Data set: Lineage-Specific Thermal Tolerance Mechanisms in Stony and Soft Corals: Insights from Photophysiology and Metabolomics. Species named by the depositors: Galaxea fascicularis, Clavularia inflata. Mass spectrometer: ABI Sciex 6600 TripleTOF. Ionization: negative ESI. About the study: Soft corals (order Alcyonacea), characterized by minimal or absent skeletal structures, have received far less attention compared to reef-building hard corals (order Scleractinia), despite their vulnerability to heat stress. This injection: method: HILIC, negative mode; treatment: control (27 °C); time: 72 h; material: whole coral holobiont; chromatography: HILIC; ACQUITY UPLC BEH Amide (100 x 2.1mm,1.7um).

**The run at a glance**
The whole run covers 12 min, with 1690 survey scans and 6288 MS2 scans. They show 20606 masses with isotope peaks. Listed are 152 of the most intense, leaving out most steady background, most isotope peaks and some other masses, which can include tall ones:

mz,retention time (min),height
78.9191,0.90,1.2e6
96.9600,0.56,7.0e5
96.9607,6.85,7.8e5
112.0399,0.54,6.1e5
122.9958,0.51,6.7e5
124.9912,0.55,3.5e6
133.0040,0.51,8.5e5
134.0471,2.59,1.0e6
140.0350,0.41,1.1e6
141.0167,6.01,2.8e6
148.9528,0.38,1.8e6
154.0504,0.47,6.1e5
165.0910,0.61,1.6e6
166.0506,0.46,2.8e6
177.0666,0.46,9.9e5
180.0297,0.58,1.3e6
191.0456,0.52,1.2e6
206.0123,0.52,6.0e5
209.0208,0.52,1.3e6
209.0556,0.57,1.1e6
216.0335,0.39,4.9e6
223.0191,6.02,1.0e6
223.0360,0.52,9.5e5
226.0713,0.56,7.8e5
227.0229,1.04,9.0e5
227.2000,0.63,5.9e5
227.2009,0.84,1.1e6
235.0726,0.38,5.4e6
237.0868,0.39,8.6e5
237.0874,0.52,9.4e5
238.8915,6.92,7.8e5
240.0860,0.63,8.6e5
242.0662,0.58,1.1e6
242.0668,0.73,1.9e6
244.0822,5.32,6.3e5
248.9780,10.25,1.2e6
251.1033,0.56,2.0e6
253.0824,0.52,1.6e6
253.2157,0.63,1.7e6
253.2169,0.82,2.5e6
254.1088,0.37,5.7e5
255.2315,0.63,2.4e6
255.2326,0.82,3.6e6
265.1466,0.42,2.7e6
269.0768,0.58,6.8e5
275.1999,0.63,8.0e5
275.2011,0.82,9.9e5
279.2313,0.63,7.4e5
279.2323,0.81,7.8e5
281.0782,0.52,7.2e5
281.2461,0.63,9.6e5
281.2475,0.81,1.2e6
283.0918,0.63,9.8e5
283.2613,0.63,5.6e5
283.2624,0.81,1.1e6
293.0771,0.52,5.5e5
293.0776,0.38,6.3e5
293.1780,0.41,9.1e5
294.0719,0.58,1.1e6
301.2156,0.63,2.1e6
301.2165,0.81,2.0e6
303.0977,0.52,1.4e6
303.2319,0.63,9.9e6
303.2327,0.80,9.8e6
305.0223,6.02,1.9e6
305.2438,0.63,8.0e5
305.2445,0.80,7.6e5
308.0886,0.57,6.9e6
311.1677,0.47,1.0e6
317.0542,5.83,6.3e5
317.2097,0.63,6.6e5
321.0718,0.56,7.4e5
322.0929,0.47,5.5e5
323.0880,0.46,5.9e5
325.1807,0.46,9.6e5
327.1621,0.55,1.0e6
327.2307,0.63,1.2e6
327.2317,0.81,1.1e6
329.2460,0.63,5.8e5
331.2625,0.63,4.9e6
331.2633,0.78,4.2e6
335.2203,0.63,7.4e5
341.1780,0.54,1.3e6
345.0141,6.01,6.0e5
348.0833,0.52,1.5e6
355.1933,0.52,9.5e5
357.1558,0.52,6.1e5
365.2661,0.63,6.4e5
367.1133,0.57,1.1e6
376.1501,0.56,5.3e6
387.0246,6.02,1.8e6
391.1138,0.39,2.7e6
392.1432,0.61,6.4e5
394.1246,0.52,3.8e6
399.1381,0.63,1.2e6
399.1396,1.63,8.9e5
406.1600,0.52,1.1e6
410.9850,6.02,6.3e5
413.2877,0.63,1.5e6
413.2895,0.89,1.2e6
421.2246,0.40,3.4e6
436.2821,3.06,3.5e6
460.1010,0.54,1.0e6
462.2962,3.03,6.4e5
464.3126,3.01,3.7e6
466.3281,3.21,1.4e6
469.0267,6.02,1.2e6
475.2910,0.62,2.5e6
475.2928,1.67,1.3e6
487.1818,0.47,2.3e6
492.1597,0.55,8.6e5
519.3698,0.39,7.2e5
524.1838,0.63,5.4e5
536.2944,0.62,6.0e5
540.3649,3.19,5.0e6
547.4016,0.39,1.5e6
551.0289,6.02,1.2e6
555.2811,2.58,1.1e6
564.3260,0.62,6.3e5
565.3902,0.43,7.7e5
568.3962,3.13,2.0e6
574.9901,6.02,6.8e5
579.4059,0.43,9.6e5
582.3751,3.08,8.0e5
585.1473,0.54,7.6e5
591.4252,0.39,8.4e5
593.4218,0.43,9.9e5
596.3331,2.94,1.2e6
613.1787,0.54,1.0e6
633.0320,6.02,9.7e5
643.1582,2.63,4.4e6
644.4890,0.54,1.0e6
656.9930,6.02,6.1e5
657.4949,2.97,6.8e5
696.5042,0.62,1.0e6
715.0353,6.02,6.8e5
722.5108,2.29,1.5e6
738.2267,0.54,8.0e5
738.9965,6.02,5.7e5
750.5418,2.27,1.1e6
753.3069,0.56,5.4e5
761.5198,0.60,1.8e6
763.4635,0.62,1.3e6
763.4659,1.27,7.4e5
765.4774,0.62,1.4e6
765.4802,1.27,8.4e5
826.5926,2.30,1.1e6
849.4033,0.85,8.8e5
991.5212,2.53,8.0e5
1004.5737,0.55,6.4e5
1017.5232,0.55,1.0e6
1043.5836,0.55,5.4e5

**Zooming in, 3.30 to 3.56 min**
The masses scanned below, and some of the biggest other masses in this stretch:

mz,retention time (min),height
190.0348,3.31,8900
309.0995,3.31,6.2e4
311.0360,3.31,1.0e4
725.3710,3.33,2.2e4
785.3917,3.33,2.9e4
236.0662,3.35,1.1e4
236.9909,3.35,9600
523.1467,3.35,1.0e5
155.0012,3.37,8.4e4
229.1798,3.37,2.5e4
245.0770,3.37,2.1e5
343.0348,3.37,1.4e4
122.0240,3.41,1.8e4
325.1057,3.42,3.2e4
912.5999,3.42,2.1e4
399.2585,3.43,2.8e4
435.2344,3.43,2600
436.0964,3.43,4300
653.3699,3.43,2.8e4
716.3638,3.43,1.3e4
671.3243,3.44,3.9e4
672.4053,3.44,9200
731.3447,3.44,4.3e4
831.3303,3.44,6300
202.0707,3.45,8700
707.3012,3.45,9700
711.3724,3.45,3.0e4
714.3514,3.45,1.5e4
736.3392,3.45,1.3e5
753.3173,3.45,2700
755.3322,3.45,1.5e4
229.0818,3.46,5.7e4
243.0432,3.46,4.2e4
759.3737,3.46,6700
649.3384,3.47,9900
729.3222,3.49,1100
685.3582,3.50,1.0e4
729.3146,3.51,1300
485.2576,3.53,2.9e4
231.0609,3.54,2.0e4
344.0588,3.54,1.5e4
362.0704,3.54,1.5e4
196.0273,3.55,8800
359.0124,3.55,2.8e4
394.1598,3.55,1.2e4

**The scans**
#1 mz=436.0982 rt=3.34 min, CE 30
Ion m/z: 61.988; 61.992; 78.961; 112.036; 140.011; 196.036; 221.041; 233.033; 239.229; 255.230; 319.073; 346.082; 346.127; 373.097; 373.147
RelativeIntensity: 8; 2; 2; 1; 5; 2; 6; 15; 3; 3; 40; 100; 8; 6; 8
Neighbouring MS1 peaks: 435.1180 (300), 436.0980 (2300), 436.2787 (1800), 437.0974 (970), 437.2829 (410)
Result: Formula candidates: C21H23ClNO5S-, score 0.08. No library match.

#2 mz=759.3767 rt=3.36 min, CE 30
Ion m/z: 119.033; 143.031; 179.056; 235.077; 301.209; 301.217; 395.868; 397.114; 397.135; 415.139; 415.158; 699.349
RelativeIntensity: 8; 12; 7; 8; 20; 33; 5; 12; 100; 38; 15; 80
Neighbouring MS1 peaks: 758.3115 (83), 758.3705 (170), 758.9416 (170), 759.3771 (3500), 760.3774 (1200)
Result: No confident formula. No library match.

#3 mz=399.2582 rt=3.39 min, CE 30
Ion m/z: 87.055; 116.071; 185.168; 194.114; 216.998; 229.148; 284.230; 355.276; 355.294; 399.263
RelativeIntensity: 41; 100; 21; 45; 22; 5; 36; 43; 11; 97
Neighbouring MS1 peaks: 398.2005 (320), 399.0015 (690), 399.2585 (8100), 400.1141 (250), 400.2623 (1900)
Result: By mass alone: 116.071 C5H10NO2-, 87.055 C3H7N2O-. No confident formula. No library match.

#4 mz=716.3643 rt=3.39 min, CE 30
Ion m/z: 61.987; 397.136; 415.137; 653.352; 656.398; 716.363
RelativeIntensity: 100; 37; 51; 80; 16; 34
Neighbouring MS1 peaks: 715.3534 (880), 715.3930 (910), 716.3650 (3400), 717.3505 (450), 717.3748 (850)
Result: Formula candidates: C39H58NO7S2-, score 0.26. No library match.

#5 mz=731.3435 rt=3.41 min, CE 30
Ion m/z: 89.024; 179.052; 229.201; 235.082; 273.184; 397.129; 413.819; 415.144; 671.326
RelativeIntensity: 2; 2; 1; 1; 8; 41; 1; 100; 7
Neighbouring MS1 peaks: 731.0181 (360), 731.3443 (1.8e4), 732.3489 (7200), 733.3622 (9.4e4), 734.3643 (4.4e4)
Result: Best ion formula, uncertain: C35H55O16-. Estimated probability 0.65.
Fragment ions: 273.184: C18H25O2- | 397.129: C22H21O7- | 415.144: C15H27O13- | 671.326: C33H51O14- loss of C2H4O2

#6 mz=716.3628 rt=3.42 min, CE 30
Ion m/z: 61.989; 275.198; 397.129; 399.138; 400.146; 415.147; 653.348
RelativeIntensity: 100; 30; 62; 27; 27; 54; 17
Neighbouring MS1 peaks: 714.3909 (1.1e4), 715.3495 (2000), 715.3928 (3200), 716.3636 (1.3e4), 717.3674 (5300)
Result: Formula candidates: C38H54NO12-, score 0.26. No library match.

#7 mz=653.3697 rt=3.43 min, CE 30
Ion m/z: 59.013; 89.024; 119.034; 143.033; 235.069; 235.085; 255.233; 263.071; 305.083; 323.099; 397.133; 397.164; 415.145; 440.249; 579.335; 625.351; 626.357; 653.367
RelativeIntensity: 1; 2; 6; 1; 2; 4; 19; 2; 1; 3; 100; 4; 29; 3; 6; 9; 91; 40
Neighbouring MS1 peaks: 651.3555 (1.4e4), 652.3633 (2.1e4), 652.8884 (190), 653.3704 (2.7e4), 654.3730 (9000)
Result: Best ion formula, uncertain: C31H57O14-.
Fragment ions: 119.034: C4H7O4- | 255.233: C16H31O2- | 397.133: C15H25O12- | 415.145: C15H27O13- | 579.335: C28H51O12- loss of C3H6O2 | 653.367: C31H57O14- (precursor)

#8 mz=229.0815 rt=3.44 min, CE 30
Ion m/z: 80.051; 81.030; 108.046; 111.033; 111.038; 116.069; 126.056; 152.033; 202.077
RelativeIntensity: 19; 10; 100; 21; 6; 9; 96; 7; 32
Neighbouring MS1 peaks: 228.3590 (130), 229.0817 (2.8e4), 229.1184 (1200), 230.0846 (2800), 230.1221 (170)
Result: Best ion formula, uncertain: C9H13N2O5-. Estimated probability 0.51.
Fragment ions: 80.051: C5H6N- | 108.046: C6H6NO- | 126.056: C6H8NO2-

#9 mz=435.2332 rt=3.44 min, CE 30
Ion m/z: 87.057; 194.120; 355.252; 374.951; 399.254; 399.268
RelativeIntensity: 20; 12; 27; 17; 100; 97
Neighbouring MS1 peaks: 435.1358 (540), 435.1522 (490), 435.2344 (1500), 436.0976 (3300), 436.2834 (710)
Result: Losses from the precursor: HCl to 399.254. By mass alone: 87.057 C3H7N2O-. No confident formula. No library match.

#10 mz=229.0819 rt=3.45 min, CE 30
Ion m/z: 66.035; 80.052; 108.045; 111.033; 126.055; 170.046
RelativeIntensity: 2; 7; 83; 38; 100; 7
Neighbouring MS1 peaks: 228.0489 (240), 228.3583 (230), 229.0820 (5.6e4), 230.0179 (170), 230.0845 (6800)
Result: Best ion formula, uncertain: C9H13N2O5-. Estimated probability 0.51.
Fragment ions: 80.052: C5H6N- | 108.045: C6H6NO- | 126.055: C6H8NO2- | 170.046: C7H8NO4- loss of C2H5NO

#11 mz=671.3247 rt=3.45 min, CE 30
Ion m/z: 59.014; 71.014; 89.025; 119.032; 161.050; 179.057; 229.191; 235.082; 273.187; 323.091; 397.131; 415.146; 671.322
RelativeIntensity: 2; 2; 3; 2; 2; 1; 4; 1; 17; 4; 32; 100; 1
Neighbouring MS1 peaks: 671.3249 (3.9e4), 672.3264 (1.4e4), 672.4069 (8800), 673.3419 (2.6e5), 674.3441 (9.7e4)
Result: Comes out with scan 5, and together they fit one molecule, C33H52O14, as [M+CH3COO]- there and [M-H]- here. That would make the ion C33H51O14-.
Fragment ions: 273.187: C18H25O2- | 323.091: C19H15O5- | 397.131: C15H25O12- | 415.146: C15H27O13- | 671.322: C33H51O14- (precursor)

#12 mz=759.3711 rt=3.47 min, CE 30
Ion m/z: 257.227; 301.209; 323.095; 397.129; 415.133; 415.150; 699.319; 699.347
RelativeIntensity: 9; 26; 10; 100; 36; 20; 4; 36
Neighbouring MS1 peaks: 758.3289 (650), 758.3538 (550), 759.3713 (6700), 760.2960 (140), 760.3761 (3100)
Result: Losses from the precursor: C2H4O2 to 699.347. Formula candidates: C37H60O14P-, score 0.54. If right, neutral C37H61O14P, [M-H]-. If C37H60O14P-: fragments: 699.347 C35H56O12P-, 257.227 C19H29-. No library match.

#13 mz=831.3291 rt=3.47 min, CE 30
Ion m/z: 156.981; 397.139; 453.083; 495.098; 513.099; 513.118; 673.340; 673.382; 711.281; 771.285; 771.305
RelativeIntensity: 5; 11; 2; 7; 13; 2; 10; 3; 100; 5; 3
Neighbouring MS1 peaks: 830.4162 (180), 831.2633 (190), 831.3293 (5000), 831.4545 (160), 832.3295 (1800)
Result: Best ion formula, uncertain: C38H55O20-. This scan alone may not settle the call. Estimated probability 0.81.
Fragment ions: 397.139: C15H25O12- | 495.098: C18H23O16- | 513.099: C14H25O20- | 711.281: C34H47O16-

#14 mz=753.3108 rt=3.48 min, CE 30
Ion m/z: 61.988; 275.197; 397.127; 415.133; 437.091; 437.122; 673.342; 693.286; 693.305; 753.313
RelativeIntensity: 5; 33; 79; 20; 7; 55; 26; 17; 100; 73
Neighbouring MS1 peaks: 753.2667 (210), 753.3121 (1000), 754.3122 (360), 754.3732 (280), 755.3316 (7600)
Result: Losses from the precursor: C2H4O2 to 693.286, HPO3 to 673.342. No confident formula. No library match.

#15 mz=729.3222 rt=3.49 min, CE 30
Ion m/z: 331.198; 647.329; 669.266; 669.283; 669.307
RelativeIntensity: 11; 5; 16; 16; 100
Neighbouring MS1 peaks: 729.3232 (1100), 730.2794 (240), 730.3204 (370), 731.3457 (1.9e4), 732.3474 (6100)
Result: Losses from the precursor: C2H4O2 to 669.307. No confident formula. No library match.

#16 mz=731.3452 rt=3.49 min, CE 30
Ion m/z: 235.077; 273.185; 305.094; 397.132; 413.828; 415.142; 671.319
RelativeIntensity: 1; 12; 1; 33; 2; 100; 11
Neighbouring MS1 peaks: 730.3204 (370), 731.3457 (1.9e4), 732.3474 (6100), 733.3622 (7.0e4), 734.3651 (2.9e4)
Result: Best ion formula, uncertain: C35H55O16-.
Fragment ions: 273.185: C18H25O2- | 415.142: C15H27O13- | 671.319: C33H51O14- loss of C2H4O2

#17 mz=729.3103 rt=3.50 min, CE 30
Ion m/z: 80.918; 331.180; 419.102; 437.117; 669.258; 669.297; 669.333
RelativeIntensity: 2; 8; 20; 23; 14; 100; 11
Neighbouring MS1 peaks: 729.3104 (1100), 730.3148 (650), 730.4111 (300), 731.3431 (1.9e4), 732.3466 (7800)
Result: Formula candidates: C39H45N4O10-, score 0.12. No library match.

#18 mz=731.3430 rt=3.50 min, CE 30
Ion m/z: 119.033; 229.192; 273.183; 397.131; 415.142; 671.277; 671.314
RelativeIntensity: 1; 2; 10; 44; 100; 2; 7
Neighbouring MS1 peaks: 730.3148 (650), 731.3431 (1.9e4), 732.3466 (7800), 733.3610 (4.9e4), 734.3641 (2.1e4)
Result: Best ion formula, uncertain: C35H55O16-.
Fragment ions: 273.183: C18H25O2- | 415.142: C15H27O13-

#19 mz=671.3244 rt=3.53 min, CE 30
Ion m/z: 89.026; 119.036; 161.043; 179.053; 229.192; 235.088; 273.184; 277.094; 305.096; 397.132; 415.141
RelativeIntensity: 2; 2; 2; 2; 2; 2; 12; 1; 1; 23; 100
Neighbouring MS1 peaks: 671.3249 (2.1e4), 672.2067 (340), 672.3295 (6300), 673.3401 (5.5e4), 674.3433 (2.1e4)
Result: Comes out with scan 5, and the two masses fit one molecule, C33H52O14, as [M+CH3COO]- there and [M-H]- here. That would make the ion C33H51O14-.
Fragment ions: 273.184: C18H25O2- | 397.132: C15H25O12- | 415.141: C15H27O13-

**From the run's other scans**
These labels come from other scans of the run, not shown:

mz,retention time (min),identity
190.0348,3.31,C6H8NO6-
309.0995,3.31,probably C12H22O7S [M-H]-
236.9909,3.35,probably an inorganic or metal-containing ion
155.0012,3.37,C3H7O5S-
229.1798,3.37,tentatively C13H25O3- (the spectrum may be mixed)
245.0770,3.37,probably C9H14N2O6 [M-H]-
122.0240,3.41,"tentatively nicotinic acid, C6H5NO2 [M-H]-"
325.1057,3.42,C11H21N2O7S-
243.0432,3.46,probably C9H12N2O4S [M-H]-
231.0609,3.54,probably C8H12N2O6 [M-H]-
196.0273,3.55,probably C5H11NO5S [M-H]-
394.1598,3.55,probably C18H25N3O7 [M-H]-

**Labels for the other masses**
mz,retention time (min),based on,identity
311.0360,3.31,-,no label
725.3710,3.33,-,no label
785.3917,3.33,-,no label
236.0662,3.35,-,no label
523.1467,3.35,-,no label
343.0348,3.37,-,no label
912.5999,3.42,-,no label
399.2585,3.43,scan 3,no label
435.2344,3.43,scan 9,no label
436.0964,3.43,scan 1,no label
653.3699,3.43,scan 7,tentatively C31H57O14-
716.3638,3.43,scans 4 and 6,no label
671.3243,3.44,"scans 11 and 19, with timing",probably [M-H]- of the molecule that gives 731.3447 (tentatively C33H52O14)
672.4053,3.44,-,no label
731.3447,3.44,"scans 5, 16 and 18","tentatively C35H55O16-, which with 671.3243 and 707.3012 fits [M+CH3COO]- of C33H52O14"
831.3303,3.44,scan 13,tentatively C38H55O20-
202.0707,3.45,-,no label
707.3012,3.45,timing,probably [M+Cl]- of the molecule that gives 731.3447 (tentatively C33H52O14)
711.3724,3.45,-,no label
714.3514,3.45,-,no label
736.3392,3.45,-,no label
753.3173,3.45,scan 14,no label
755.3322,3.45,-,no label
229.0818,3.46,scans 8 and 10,tentatively C9H13N2O5-
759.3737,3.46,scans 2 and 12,no label
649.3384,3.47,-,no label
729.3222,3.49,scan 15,no label
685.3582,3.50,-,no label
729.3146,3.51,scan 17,no label
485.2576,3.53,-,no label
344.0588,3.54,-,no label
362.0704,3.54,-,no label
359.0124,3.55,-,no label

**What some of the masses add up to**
- At 3.44 min, 3 masses probably come from one molecule, C33H52O14: 731.3447 [M+CH3COO]-, 671.3243 [M-H]- and 707.3012 [M+Cl]-.